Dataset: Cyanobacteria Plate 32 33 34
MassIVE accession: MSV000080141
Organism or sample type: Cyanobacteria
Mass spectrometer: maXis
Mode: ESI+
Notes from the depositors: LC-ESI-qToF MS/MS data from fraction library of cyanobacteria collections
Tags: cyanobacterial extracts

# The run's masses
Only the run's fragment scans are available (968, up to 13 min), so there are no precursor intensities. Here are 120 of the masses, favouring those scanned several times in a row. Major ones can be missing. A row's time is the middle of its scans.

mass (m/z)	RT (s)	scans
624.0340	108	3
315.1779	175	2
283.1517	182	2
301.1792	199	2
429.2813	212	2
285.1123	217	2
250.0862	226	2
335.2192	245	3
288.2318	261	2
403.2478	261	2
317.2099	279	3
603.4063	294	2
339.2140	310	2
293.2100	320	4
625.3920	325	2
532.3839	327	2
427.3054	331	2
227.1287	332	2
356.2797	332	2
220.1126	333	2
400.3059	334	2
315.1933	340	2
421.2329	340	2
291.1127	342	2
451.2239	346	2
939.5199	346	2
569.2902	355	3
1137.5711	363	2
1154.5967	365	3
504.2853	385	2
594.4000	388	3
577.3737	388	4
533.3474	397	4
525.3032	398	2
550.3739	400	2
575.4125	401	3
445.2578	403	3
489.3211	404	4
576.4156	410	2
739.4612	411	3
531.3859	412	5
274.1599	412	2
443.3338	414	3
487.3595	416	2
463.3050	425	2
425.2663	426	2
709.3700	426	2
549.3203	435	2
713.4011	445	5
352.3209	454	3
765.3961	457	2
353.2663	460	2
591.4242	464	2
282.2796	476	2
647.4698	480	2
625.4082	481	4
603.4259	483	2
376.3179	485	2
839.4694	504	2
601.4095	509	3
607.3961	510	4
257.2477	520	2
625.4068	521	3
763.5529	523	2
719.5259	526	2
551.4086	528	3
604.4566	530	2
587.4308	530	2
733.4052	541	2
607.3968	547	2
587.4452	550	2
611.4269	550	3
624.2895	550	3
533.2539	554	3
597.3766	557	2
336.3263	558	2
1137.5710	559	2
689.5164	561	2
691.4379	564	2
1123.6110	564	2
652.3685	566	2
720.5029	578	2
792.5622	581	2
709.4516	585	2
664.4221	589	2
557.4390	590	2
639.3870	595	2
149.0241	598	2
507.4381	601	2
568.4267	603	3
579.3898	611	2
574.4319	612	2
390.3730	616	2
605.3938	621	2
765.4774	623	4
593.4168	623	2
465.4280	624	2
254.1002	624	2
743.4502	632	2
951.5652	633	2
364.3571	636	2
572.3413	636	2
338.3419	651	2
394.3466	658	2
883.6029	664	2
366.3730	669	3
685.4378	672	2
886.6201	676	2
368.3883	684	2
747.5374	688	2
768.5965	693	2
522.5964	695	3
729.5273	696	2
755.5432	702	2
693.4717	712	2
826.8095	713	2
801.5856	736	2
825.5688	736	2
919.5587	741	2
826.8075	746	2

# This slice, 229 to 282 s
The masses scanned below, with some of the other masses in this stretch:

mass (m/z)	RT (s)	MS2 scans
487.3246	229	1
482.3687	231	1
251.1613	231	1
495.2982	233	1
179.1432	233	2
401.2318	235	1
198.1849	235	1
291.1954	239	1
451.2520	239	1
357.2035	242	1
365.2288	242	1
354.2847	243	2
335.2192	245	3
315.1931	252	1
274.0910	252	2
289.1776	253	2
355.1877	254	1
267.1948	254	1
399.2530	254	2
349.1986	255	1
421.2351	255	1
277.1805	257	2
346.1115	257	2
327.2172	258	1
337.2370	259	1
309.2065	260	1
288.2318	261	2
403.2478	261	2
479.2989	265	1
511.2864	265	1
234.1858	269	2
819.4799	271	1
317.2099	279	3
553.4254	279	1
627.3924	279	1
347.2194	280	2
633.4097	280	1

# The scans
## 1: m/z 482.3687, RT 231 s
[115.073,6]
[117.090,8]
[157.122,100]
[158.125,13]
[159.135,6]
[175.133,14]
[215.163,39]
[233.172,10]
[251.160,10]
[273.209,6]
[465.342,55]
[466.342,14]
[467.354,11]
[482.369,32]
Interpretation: Neutral losses: NH3 to 465.342.

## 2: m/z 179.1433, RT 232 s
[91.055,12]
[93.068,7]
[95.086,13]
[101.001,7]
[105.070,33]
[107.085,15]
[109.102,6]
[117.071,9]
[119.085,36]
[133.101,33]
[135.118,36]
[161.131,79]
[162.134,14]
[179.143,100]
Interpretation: Composition C12H19O+; not identified further. Estimated probability 1.00.
Fragment ions:
m/z 95.086 C7H11+
m/z 105.070 C8H9+
m/z 107.085 C8H11+
m/z 109.102 C8H13+
m/z 117.071 C9H9+
m/z 119.085 C9H11+
m/z 133.101 C10H13+
m/z 135.118 C10H15+
m/z 161.131 C12H17+
m/z 179.143 C12H19O+ precursor

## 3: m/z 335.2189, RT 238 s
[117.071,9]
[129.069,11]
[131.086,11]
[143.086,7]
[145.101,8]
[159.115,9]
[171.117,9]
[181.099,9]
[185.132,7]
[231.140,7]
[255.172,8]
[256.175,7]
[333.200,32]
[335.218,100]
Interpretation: Ion formula probably C18H32NaO4+. A better scan would help confirm this.

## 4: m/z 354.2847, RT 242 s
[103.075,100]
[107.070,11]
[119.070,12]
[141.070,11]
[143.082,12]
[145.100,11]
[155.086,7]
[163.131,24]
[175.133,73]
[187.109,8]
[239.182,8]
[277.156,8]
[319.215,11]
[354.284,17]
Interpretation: Likely formula C17H36O6 ([M+NH4]+, ion C17H40NO6+). Estimated probability 0.72.
Chance of each structure for C17H36O6 [M+NH4]+:
CCCCOCCOCCOCOCCOCCOCCCC 52%
CC(C)COCCOCCOCOCCOCCOCC(C)C 8%
other 40%
Fragment ions:
m/z 103.075 C5H11O2+
m/z 107.070 C4H11O3+
m/z 119.070 C5H11O3+
m/z 175.133 C9H19O3+
m/z 354.284 C17H40NO6+ precursor

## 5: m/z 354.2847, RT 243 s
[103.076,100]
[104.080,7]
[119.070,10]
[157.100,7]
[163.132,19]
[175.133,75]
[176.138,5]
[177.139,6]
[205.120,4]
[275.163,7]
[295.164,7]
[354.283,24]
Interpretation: [M+NH4]+ of C17H36O6; best candidate, uncertain: CCCCOCCOCCOCOCCOCCOCCCC. Estimated probability 0.52.
Chance of each structure for C17H36O6 [M+NH4]+:
CCCCOCCOCCOCOCCOCCOCCCC 52%
CC(C)COCCOCCOCOCCOCCOCC(C)C 8%
other 40%
Fragment ions:
m/z 103.076 C5H11O2+
m/z 119.070 C5H11O3+
m/z 157.100 C12H13+
m/z 163.132 C8H19O3+
m/z 175.133 C9H19O3+
m/z 354.283 C17H40NO6+ precursor

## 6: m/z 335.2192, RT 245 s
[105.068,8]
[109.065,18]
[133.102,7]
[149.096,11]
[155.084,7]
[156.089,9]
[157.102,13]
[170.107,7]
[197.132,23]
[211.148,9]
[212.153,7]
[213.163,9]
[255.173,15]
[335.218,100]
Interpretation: Ion formula probably C18H32NaO4+. Estimated probability 0.69.
Fragment ions:
m/z 109.065 C7H9O+
m/z 133.102 C10H13+
m/z 149.096 C10H13O+
m/z 157.102 C12H13+
m/z 197.132 C15H17+
m/z 211.148 C16H19+
m/z 213.163 C16H21+
m/z 335.218 C18H32NaO4+ precursor

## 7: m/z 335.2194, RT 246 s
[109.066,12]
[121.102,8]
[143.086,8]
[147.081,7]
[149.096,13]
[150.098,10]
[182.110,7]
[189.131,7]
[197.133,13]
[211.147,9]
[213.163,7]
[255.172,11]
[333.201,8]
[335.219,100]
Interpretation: Ion formula probably C18H32NaO4+. Estimated probability 0.87.
Fragment ions:
m/z 109.066 C7H9O+
m/z 121.102 C9H13+
m/z 143.086 C11H11+
m/z 147.081 C10H11O+
m/z 149.096 C10H13O+
m/z 197.133 C15H17+
m/z 211.147 C16H19+
m/z 213.163 C16H21+
m/z 335.219 C18H32NaO4+ precursor

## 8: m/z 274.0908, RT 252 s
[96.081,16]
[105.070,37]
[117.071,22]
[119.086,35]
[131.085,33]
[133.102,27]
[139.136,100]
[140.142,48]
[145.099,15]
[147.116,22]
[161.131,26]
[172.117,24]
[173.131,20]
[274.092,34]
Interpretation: Fragments with one fitting formula: 147.116 C11H15+, 133.102 C10H13+, 119.086 C9H11+, 105.070 C8H9+, 96.081 C6H10N+.

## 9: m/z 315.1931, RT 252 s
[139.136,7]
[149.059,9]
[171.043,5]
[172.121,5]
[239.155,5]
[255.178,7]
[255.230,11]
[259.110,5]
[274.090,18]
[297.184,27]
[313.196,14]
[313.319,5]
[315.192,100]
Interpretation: Composition C18H28NaO3+; not identified further. A better scan would help confirm this.

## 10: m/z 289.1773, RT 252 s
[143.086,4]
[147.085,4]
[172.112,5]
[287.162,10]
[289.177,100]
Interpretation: Ion formula probably C16H26NaO3+. A better scan would help confirm this.

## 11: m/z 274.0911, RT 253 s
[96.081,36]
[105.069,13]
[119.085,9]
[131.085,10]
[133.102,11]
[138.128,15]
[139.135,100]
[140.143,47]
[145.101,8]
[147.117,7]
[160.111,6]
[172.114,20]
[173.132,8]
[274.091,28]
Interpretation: Fragments with one fitting formula: 147.117 C11H15+, 145.101 C11H13+, 131.085 C10H11+, 119.085 C9H11+, 96.081 C6H10N+.

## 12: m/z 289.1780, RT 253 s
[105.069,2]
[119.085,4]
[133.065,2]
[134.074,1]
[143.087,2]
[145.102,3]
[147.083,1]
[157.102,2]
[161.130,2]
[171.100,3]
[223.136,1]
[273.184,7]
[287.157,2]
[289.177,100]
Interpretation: Ion formula probably C16H26NaO3+. Estimated probability 0.81.
Fragment ions:
m/z 105.069 C8H9+
m/z 119.085 C9H11+
m/z 133.065 C9H9O+
m/z 145.102 C11H13+
m/z 157.102 C12H13+
m/z 171.100 C7H16NaO3+
m/z 289.177 C16H26NaO3+ precursor

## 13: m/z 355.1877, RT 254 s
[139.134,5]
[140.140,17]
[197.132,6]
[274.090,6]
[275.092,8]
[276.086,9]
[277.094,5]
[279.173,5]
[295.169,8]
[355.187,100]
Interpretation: Ion formula probably C20H28NaO4+. A better scan would help confirm this.

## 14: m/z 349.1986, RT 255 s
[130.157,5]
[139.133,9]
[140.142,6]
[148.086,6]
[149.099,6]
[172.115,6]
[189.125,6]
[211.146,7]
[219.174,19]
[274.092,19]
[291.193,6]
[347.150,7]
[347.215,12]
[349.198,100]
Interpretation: Fragments with one fitting formula: 140.142 C9H18N+.

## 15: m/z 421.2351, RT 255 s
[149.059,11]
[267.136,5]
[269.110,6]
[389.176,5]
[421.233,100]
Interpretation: Ion formula probably C25H34NaO4+. Estimated probability 0.51.
Fragment ions:
m/z 149.059 C9H9O2+
m/z 267.136 C16H20NaO2+
m/z 421.233 C25H34NaO4+ precursor

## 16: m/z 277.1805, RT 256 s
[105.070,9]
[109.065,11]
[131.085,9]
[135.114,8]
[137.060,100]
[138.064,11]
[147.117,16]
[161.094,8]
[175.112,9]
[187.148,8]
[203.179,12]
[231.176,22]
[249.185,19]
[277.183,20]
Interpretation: Composition C17H25O3+; not identified further. Estimated probability 0.99.
Fragment ions:
m/z 105.070 C8H9+
m/z 109.065 C7H9O+
m/z 131.085 C10H11+
m/z 137.060 C8H9O2+
m/z 147.117 C11H15+
m/z 175.112 C12H15O+
m/z 187.148 C14H19+
m/z 203.179 C15H23+
m/z 231.176 C16H23O+
m/z 249.185 C16H25O2+
m/z 277.183 C17H25O3+ precursor

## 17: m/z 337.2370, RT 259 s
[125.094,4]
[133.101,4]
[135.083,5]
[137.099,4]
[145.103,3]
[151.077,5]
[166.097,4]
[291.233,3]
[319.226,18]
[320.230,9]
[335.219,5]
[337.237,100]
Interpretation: Composition C20H33O4+; not identified further. A better scan would help confirm this.

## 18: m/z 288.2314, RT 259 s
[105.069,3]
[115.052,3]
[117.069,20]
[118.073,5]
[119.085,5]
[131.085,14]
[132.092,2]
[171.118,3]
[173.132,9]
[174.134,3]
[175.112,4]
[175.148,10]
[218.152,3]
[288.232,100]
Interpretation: Composition C19H30NO+; not identified further. Estimated probability 1.00.
Fragment ions:
m/z 117.069 C9H9+
m/z 119.085 C9H11+
m/z 131.085 C10H11+
m/z 173.132 C13H17+
m/z 175.112 C12H15O+
m/z 175.148 C13H19+
m/z 288.232 C19H30NO+ precursor

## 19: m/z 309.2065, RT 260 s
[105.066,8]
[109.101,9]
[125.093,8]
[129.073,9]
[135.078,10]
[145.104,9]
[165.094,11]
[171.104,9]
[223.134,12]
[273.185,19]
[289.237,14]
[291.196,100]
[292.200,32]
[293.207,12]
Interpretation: Likely formula C18H28O4 ([M+H]+, ion C18H29O4+). Estimated probability 0.84.
Fragment ions:
m/z 109.101 C8H13+
m/z 223.134 C13H19O3+
m/z 273.185 C18H25O2+
m/z 291.196 C18H27O3+

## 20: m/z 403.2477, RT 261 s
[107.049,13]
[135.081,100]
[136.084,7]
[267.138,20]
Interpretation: Ion formula probably C24H35O5+. Estimated probability 0.61.
Fragment ions:
m/z 107.049 C7H7O+
m/z 135.081 C9H11O+

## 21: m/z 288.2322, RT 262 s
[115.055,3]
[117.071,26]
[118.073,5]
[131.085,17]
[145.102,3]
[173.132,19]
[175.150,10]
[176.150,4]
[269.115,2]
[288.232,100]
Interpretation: Composition C19H30NO+; not identified further. A better scan would help confirm this.

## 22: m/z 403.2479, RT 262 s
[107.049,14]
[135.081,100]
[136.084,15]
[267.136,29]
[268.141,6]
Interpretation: Ion formula probably C24H35O5+. Estimated probability 0.61.
Fragment ions:
m/z 107.049 C7H7O+
m/z 135.081 C9H11O+

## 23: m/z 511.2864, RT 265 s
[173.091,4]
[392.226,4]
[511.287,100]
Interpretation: Ion formula probably C25H44NaO9+. This ion alone may not settle the call.

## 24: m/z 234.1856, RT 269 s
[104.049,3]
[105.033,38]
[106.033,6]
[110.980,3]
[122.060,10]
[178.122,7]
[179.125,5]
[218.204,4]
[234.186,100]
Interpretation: [M+H]+ of C15H23NO; best candidate, uncertain: N,N-dibutylbenzamide, CCCCN(CCCC)C(=O)c1ccccc1. Estimated probability 0.51. Class: Benzene and substituted derivatives.
Chance of each structure for C15H23NO [M+H]+:
N,N-dibutylbenzamide, CCCCN(CCCC)C(=O)c1ccccc1 51%
other 49%
Fragment ions:
m/z 104.049 C7H6N+
m/z 105.033 C7H5O+
m/z 122.060 C7H8NO+
m/z 178.122 C11H16NO+
m/z 234.186 C15H24NO+ precursor

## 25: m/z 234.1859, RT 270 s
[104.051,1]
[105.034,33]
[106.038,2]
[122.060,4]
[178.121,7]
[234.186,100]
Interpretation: [M+H]+ of C15H23NO; best candidate, uncertain: N,N-dibutylbenzamide, CCCCN(CCCC)C(=O)c1ccccc1. Estimated probability 0.51. Class: Benzene and substituted derivatives.
Chance of each structure for C15H23NO [M+H]+:
N,N-dibutylbenzamide, CCCCN(CCCC)C(=O)c1ccccc1 51%
other 49%
Fragment ions:
m/z 105.034 C7H5O+
m/z 122.060 C7H8NO+
m/z 178.121 C11H16NO+
m/z 234.186 C15H24NO+ precursor

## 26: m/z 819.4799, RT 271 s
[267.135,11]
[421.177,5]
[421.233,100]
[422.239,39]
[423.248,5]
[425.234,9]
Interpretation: Ion formula probably C50H68NaO8+. This ion alone may not settle the call. Estimated probability 0.53.
Fragment ions:
m/z 267.135 C16H20NaO2+
m/z 421.233 C25H34NaO4+
m/z 423.248 C25H36NaO4+
m/z 425.234 C26H33O5+

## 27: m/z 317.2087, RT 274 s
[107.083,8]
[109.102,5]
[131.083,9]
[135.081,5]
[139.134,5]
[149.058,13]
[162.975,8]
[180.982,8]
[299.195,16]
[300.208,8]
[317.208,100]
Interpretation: Ion formula probably C18H30NaO3+.

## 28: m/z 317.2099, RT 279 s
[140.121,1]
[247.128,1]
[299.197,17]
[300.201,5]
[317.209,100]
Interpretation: Likely formula C18H30O3 ([M+Na]+, ion C18H30NaO3+). A better scan would help confirm this. Estimated probability 0.82.
Fragment ions:
m/z 299.197 C18H28NaO2+
m/z 317.209 C18H30NaO3+ precursor

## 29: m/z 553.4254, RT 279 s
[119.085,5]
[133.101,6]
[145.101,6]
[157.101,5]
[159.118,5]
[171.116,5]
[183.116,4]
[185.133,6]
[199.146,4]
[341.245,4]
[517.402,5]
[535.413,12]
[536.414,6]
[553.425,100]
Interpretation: Ion formula probably C36H57O4+. Estimated probability 0.69.
Fragment ions:
m/z 119.085 C9H11+
m/z 133.101 C10H13+
m/z 145.101 C11H13+
m/z 157.101 C12H13+
m/z 159.118 C12H15+
m/z 171.116 C13H15+
m/z 183.116 C14H15+
m/z 185.133 C14H17+
m/z 341.245 C23H33O2+
m/z 517.402 C36H53O2+
m/z 535.413 C36H55O3+
m/z 553.425 C36H57O4+ precursor

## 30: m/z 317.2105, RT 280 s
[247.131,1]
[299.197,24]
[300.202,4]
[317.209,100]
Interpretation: Likely formula C18H30O3 ([M+Na]+, ion C18H30NaO3+). A better scan would help confirm this. Estimated probability 0.78.
Fragment ions:
m/z 247.131 C13H20NaO3+
m/z 299.197 C18H28NaO2+

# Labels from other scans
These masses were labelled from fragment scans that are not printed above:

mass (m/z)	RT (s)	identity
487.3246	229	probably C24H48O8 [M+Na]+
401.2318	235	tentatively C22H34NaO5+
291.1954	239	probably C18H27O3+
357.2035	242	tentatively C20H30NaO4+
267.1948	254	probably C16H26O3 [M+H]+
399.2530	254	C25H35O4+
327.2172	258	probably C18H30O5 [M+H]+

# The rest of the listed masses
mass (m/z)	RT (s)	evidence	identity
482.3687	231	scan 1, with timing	probably [M+NH4]+ of the molecule that gives 487.3246 (C24H48O8)
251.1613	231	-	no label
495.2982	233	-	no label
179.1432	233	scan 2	C12H19O+
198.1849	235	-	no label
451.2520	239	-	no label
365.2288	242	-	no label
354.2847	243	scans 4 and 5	tentatively CCCCOCCOCCOCOCCOCCOCCCC, C17H36O6 [M+NH4]+, usually a lab contaminant
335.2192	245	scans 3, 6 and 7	tentatively C18H32NaO4+
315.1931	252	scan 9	probably C18H28NaO3+
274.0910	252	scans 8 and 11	no label
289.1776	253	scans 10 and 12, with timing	probably [M+Na]+ of the molecule that gives 267.1948 (C16H26O3)
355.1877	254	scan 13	tentatively C20H28NaO4+
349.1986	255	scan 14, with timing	probably [M+Na]+ of the molecule that gives 327.2172 (C18H30O5)
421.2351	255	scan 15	tentatively C25H34NaO4+
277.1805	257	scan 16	C17H25O3+
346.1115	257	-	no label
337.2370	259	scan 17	probably C20H33O4+
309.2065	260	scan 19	probably C18H28O4 [M+H]+
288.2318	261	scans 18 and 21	C19H30NO+
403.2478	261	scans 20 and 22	tentatively C24H35O5+
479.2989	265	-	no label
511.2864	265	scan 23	tentatively C25H44NaO9+
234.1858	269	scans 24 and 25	tentatively N,N-dibutylbenzamide, C15H23NO [M+H]+, usually a lab contaminant
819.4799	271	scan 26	tentatively C50H68NaO8+
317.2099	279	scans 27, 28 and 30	probably C18H30O3 [M+Na]+
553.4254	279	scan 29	tentatively C36H57O4+
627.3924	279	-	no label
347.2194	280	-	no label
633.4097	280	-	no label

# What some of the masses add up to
- At 229 s, 2 masses probably come from one molecule, C24H48O8: 487.3246 [M+Na]+ and 482.3687 [M+NH4]+.
- At 254 s, 2 masses probably come from one molecule, C16H26O3: 267.1948 [M+H]+ and 289.1776 [M+Na]+.
- At 258 s, 2 masses probably come from one molecule, C18H30O5: 327.2172 [M+H]+ and 349.1986 [M+Na]+.